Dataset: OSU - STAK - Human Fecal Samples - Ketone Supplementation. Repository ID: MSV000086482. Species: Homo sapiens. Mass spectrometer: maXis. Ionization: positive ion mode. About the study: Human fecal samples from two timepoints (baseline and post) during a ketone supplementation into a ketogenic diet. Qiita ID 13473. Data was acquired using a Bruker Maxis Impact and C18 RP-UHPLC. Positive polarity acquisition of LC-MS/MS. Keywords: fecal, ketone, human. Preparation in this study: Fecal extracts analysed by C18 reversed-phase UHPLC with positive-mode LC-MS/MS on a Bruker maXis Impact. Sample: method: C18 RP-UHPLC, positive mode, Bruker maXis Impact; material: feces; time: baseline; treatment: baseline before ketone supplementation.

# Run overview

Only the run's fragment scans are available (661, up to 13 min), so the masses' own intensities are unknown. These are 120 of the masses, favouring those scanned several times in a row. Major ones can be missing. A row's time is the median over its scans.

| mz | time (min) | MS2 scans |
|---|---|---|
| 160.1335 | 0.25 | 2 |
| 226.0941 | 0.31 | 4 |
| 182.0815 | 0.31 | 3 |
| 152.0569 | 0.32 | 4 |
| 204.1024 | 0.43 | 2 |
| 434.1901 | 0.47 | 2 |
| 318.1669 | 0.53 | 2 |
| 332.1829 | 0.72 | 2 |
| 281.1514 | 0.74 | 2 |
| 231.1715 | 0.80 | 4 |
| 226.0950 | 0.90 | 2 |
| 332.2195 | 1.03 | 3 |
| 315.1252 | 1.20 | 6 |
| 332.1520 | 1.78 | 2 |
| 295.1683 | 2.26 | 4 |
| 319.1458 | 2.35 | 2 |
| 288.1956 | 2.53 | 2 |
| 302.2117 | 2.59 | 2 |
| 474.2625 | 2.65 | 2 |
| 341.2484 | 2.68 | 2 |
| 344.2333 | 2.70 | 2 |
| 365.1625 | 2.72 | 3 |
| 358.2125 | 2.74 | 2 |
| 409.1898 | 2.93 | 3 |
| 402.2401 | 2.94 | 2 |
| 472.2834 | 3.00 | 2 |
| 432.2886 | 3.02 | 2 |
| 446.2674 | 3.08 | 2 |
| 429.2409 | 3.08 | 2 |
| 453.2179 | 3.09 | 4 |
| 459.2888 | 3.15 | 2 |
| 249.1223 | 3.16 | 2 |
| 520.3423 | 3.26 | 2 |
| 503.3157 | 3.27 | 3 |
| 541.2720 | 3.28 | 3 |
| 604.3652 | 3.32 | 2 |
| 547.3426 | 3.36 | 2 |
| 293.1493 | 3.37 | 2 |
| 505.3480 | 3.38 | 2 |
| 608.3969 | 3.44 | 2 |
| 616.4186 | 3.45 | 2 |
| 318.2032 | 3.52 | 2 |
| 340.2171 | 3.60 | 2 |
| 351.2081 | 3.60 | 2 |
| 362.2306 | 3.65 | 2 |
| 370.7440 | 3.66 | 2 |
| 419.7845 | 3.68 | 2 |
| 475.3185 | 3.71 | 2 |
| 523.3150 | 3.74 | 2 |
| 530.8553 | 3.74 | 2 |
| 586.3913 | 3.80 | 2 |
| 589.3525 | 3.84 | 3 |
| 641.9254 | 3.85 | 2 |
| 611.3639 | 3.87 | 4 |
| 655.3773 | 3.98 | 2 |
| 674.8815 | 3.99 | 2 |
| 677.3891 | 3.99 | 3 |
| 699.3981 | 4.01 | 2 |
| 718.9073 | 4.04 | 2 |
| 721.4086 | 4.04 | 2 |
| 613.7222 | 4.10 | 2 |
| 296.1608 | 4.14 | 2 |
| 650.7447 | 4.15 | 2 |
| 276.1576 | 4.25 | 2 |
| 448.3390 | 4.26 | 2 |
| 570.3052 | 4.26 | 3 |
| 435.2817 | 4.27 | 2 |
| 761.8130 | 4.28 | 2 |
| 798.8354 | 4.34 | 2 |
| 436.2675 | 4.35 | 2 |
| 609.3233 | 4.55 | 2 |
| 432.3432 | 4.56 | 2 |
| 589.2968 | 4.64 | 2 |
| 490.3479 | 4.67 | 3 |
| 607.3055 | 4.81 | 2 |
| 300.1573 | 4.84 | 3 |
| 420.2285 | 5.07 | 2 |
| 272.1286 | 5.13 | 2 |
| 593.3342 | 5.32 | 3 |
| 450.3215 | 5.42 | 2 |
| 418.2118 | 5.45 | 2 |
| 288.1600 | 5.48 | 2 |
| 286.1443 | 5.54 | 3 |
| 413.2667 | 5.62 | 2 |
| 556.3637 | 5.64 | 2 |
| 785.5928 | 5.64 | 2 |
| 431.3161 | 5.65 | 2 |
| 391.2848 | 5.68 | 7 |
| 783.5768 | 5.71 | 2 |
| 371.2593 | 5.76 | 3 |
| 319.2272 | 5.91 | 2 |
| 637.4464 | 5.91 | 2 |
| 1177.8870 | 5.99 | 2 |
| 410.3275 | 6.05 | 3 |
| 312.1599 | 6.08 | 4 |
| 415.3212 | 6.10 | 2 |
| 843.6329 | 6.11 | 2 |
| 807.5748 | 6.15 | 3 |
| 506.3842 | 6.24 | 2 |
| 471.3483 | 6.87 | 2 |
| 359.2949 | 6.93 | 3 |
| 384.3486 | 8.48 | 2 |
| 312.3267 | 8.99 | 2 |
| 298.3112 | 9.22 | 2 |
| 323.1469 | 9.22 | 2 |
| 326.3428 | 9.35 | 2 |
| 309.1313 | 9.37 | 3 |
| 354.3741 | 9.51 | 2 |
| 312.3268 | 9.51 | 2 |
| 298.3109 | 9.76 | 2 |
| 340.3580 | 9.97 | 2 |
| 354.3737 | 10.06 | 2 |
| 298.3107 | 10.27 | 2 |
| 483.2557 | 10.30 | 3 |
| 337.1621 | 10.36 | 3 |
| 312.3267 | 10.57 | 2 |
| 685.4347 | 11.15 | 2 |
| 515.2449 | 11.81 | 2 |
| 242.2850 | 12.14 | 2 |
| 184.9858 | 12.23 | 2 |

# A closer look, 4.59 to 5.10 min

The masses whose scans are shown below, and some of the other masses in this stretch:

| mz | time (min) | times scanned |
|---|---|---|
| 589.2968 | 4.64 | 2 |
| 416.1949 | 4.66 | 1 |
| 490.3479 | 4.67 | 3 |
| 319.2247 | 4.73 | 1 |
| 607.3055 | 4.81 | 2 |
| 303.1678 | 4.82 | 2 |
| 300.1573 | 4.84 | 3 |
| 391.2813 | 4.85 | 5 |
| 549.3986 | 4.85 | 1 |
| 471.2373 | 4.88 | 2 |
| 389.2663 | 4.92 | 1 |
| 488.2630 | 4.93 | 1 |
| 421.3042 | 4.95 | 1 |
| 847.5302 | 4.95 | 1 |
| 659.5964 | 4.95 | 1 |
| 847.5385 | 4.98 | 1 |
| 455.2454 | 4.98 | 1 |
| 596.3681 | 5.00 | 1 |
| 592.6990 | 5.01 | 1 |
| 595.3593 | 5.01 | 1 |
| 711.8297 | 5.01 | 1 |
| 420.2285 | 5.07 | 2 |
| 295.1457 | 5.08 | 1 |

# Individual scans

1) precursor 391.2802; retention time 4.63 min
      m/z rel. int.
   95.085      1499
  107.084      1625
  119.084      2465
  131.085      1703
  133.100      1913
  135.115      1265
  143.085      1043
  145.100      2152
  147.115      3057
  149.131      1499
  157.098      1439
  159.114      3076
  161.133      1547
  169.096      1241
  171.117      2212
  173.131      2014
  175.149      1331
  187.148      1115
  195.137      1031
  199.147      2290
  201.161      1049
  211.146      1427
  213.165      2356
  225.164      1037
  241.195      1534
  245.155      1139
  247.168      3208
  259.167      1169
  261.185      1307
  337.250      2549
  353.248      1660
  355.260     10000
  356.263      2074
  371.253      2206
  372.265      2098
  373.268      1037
Fragments with one fitting formula: 171.117 C13H15+, 143.085 C11H11+, 131.085 C10H11+.

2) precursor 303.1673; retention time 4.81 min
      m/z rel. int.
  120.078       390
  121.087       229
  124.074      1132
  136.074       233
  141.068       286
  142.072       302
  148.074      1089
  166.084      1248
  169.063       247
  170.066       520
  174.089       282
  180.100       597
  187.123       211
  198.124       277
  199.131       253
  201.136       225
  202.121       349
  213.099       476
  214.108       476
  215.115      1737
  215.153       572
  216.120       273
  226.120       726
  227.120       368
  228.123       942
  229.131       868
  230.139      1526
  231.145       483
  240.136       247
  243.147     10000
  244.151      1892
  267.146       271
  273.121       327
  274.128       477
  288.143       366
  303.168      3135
Tentative formulas, best first: C12H23N4O5+ 0.12.

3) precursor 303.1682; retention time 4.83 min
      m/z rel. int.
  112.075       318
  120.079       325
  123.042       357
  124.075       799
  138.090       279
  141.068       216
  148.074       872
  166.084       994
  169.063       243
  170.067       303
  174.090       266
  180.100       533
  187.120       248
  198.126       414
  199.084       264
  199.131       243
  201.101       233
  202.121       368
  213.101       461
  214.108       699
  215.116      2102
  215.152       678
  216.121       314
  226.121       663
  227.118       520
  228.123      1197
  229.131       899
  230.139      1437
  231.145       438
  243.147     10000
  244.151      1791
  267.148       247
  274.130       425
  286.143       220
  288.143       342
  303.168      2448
Tentatively CCC1=C(C)C(=O)NC1=Cc1[nH]c(C)c(CCC(=O)O)c1C or a related isomer (C17H22N2O3, [M+H]+). Likely class: Tetrapyrroles and derivatives.
Annotated peaks:
124.075 C7H10NO+ (C10H13NO2 lost)
148.074 C9H10NO+ (C8H13NO2 lost)
198.126 C14H16N+ (C3H7NO3 lost)
213.101 C13H13N2O+ (C4H10O2 lost)
215.116 C13H15N2O+ (C4H8O2 lost)
215.152 C14H19N2+ (C3H4O3 lost)
226.121 C15H16NO+ (C2H7NO2 lost)
227.118 C14H15N2O+ (C3H8O2 lost)
230.139 C14H18N2O+•
243.147 C15H19N2O+ (C2H4O2 lost)
303.168 C17H23N2O3+ (precursor)
Ranked candidates for C17H22N2O3 [M+H]+:
CCC1=C(C)C(=O)NC1=Cc1[nH]c(C)c(CCC(=O)O)c1C: 29%
CCC1=C(CC)C(=Cc2[nH]cc(CCC(=O)O)c2C)NC1=O: 5%
CCC1=C(C)C(=O)NC1=Cc1cc(C)c(CCCC(=O)O)[nH]1: 4%
not listed: 62%

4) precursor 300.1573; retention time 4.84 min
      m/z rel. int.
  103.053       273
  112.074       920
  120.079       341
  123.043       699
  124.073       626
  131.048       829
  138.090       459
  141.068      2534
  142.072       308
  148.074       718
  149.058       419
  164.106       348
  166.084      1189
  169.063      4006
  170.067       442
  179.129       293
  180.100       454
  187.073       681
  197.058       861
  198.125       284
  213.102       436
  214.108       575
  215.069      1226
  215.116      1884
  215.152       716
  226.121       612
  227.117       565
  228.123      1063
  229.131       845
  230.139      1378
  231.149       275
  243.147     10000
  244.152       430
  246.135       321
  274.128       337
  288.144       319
Unknown.

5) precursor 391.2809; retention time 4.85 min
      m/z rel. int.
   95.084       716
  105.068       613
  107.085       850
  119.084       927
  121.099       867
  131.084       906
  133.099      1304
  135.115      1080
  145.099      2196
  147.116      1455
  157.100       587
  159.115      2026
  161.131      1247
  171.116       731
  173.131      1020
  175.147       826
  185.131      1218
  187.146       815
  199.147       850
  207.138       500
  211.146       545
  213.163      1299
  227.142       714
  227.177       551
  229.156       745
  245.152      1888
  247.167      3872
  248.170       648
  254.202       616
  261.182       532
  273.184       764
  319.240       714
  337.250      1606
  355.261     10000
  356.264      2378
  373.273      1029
Likely cholic acid, CC(CCC(=O)O)C1CCC2C3C(O)CC4CC(O)CCC4(C)C3CC(O)C12C or a close isomer (C24H40O5, [M+H-H2O]+). Likely class: Steroids and steroid derivatives.
Annotated peaks:
95.084 C7H11+
107.085 C8H11+
131.084 C10H11+
147.116 C11H15+
157.100 C12H13+
159.115 C12H15+
161.131 C12H17+
171.116 C13H15+
173.131 C13H17+
175.147 C13H19+
185.131 C14H17+
199.147 C15H19+ (C9H20O4 lost)
207.138 C13H19O2+ (C11H20O2 lost)
213.163 C16H21+ (C8H18O4 lost)
245.152 C16H21O2+ (C8H18O2 lost)
273.184 C18H25O2+ (C6H14O2 lost)
319.240 C24H31+
337.250 C24H33O+ (3 H2O lost)
355.261 C24H35O2+ (2 H2O lost)
373.273 C24H37O3+ (H2O lost)
Ranked candidates:
cholic acid, CC(CCC(=O)O)C1CCC2C3C(O)CC4CC(O)CCC4(C)C3CC(O)C12C as [M+H-H2O]+: 35%
CC(CCC(=O)O)C1CCC2C3CCC4CC(O)CCC4(C)C34OC4CC12C as [M+H]+: 4%
3beta-Hydroxy-11-oxo-5beta-cholan-24-oic Acid, CC(CCC(=O)O)C1CCC2C3CCC4CC(O)CCC4(C)C3C(=O)CC12C as [M+H]+: 4%
CC(CCC(=O)O)C1CCC2C3C(O)CC4CC(O)CCC4(C)C3C(O)CC12C as [M+H-H2O]+: 4%
3alpha,12alpha,15alpha-Trihydroxy-5beta-cholan-24-oic Acid, CC(CCC(=O)O)C1CC(O)C2C3CCC4CC(O)CCC4(C)C3CC(O)C12C as [M+H-H2O]+: 4%
not listed: 49%

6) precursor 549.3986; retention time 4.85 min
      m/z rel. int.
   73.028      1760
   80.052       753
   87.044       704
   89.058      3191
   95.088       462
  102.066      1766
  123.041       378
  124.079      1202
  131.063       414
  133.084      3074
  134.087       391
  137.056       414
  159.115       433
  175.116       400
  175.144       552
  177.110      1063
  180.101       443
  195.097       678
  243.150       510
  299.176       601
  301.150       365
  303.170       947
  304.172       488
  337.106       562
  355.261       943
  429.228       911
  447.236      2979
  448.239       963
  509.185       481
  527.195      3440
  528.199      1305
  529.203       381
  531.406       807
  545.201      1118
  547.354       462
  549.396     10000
Fragments with one fitting formula: 87.044 C4H7O2+, 73.028 C3H5O2+.

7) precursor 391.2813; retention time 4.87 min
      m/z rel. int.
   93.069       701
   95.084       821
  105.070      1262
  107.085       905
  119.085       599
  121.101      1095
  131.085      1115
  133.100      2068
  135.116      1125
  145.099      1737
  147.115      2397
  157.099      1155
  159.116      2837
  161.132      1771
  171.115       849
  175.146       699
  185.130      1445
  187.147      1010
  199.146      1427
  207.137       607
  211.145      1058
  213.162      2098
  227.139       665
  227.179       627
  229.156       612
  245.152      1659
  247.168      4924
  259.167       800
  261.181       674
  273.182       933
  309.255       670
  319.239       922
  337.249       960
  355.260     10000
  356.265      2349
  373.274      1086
Losses from the precursor: 2 H2O to 355.260. Tentative formulas, best first: C19H39N2O6+ 0.52; C22H40NaO4+ 0.09. Top candidate: [M+H]+ of C19H38N2O6. If C19H39N2O6+: assigned ions: 355.260 C19H35N2O4+, 337.249 C19H33N2O3+, 319.239 C19H31N2O2+, 309.255 C18H33N2O2+, 273.182 C13H25N2O4+, 261.181 C12H25N2O4+, 247.168 C16H23O2+, 245.152 C16H21O2+, 227.179 C17H23+, 213.162 C16H21+, 211.145 C11H19N2O2+, 207.137 C13H19O2+, 187.147 C14H19+, 161.132 C12H17+, 159.116 C12H15+, 135.116 C10H15+, 133.100 C10H13+, 131.085 C10H11+, 121.101 C9H13+, 119.085 C9H11+, 107.085 C8H11+, 105.070 C8H9+, 93.069 C7H9+.

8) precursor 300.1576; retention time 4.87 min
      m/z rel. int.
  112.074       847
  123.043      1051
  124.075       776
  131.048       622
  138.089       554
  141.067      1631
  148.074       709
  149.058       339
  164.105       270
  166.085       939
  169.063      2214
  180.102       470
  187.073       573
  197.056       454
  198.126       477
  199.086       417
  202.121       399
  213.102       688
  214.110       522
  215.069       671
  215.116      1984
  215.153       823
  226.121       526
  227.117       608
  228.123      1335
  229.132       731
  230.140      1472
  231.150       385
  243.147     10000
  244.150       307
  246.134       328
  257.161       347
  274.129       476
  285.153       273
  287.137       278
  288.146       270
Ion formula probably C18H22NO3+. A better scan would help confirm this. Much of the strong signal is not assigned to this ion.

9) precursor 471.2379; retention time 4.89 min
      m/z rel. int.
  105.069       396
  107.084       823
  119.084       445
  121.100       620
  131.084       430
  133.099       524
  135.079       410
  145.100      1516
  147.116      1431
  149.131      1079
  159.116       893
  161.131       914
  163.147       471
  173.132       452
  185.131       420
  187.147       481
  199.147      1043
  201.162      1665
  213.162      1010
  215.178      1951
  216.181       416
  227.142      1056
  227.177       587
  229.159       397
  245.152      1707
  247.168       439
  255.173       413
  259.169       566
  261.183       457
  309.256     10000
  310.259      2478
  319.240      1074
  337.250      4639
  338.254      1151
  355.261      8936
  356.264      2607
Ion C24H39O7S+, likely [M+H]+ of C24H38O7S; structure open. Likely class: Steroids and steroid derivatives.
Annotated peaks:
135.079 C9H11O+
145.100 C11H13+
147.116 C11H15+
149.131 C11H17+
159.116 C12H15+
161.131 C12H17+
163.147 C12H19+
173.132 C13H17+
185.131 C14H17+
187.147 C14H19+
199.147 C15H19+
201.162 C15H21+
213.162 C16H21+
215.178 C16H23+
227.142 C16H19O+
245.152 C16H21O2+
247.168 C16H23O2+
255.173 C18H23O+
259.169 C17H23O2+
261.183 C17H25O2+
309.256 C23H33+
Ranked candidates for C24H38O7S [M+H]+:
CC(CCC(=O)O)C1CCC2C3CCC4CC(OS(=O)(=O)O)CCC4(C)C3CC(=O)C12C (in silico): 13%
not listed: 87%

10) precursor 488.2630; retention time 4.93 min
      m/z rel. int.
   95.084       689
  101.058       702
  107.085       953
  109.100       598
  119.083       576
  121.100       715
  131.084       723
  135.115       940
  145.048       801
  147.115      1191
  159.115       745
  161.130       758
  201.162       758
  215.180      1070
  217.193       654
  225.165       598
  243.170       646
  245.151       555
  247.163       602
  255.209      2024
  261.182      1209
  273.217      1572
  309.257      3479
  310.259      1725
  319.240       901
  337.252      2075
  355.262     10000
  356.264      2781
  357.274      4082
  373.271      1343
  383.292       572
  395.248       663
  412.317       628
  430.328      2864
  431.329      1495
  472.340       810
Elutes with scan 9, and together they fit one molecule, C24H38O7S, as [M+H]+ there and [M+NH4]+ here. From this scan alone: Fragments with one fitting formula: 109.100 C8H13+, 107.085 C8H11+.

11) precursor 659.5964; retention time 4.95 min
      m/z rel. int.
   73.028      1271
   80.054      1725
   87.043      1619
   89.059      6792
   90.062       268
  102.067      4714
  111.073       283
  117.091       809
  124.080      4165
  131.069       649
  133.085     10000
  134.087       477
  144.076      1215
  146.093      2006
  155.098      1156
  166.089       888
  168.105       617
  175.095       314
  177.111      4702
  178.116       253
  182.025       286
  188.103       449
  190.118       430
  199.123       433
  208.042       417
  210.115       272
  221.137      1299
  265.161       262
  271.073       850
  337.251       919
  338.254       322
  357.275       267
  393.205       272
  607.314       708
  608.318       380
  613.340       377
Fragments with one fitting formula: 89.059 C4H9O2+, 87.043 C4H7O2+, 73.028 C3H5O2+. Possible markers: 89.059 (polyethylene glycol unit).

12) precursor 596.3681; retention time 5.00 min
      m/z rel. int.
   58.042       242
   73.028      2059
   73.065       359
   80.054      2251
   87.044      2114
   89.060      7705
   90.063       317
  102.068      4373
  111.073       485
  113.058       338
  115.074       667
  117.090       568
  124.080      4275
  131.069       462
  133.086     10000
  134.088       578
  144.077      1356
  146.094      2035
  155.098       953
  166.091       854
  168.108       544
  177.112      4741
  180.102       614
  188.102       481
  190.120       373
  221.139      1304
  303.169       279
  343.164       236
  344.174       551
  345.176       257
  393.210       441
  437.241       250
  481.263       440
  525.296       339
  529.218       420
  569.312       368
Fragments with one fitting formula: 89.060 C4H9O2+, 87.044 C4H7O2+, 73.028 C3H5O2+. Possible markers: 89.060 (polyethylene glycol unit).

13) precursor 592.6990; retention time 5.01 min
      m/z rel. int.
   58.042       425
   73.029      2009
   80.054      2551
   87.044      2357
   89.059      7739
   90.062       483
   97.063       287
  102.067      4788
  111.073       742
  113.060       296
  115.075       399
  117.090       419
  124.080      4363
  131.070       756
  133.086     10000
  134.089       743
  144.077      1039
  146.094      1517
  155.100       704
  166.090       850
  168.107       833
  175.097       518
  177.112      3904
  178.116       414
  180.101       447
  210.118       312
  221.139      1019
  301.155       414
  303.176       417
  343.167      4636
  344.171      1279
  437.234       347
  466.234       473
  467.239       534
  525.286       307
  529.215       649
Fragments with one fitting formula: 89.059 C4H9O2+, 87.044 C4H7O2+, 73.029 C3H5O2+. Possible markers: 89.059 (polyethylene glycol unit).

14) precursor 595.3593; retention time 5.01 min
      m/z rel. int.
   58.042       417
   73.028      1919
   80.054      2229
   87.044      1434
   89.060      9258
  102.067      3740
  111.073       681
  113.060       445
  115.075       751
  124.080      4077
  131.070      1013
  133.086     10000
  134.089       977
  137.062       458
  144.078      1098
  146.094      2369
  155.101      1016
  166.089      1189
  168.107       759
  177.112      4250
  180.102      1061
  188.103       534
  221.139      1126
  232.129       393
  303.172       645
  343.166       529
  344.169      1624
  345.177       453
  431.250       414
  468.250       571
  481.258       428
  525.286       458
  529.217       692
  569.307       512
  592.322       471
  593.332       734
Fragments with one fitting formula: 89.060 C4H9O2+, 87.044 C4H7O2+, 73.028 C3H5O2+. Possible markers: 89.060 (polyethylene glycol unit).

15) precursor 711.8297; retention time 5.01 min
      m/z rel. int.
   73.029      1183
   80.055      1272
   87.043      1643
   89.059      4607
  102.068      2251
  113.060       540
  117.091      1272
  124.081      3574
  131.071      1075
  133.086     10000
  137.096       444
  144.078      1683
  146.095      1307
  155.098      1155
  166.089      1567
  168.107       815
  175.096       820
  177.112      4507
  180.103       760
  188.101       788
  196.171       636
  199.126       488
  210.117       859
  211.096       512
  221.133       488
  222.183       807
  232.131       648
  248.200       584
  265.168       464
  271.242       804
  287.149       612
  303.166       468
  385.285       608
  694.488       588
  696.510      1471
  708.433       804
Fragments with one fitting formula: 131.071 C6H11O3+, 113.060 C6H9O2+, 89.059 C4H9O2+, 87.043 C4H7O2+, 73.029 C3H5O2+. Possible markers: 89.059 (polyethylene glycol unit).

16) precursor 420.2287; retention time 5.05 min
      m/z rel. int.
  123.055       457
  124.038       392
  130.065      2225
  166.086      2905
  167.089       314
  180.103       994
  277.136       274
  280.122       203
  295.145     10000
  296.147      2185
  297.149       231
Ion formula probably C25H30N3O3+.
Annotated peaks:
123.055 C6H7N2O+
130.065 C9H8N+
166.086 C9H12NO2+
180.103 C10H14NO2+
295.145 C18H19N2O2+ (C7H11NO lost)

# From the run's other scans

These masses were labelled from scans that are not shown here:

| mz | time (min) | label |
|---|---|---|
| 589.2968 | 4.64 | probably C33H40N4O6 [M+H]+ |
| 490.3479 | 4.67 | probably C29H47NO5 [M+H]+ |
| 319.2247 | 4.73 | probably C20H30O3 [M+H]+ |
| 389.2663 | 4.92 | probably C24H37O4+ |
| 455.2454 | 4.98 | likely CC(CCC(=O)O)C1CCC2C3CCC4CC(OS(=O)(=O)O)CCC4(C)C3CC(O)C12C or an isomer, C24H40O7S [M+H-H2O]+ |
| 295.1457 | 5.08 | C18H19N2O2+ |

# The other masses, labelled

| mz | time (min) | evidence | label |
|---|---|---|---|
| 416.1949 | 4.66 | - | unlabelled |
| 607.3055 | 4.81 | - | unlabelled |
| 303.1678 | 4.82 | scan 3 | tentatively CCC1=C(C)C(=O)NC1=Cc1[nH]c(C)c(CCC(=O)O)c1C or an isomer, C17H22N2O3 [M+H]+ |
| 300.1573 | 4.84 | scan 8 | tentatively C18H22NO3+ (the spectrum may be mixed) |
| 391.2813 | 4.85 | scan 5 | likely cholic acid or an isomer, C24H40O5 [M+H-H2O]+ |
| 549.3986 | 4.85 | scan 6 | unlabelled |
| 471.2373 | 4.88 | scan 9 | probably C24H38O7S [M+H]+ |
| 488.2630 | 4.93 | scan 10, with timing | probably [M+NH4]+ of the molecule that gives 471.2373 (C24H38O7S) |
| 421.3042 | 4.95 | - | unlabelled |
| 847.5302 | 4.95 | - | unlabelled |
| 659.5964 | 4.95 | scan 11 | unlabelled |
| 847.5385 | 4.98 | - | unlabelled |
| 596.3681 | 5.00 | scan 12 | unlabelled |
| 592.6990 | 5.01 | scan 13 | unlabelled |
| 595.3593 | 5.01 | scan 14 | unlabelled |
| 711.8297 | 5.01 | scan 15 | unlabelled |
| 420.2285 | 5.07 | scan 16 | tentatively C25H30N3O3+ |

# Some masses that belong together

- At 4.88 min, 2 masses probably come from one molecule, C24H38O7S: 471.2373 [M+H]+ and 488.2630 [M+NH4]+.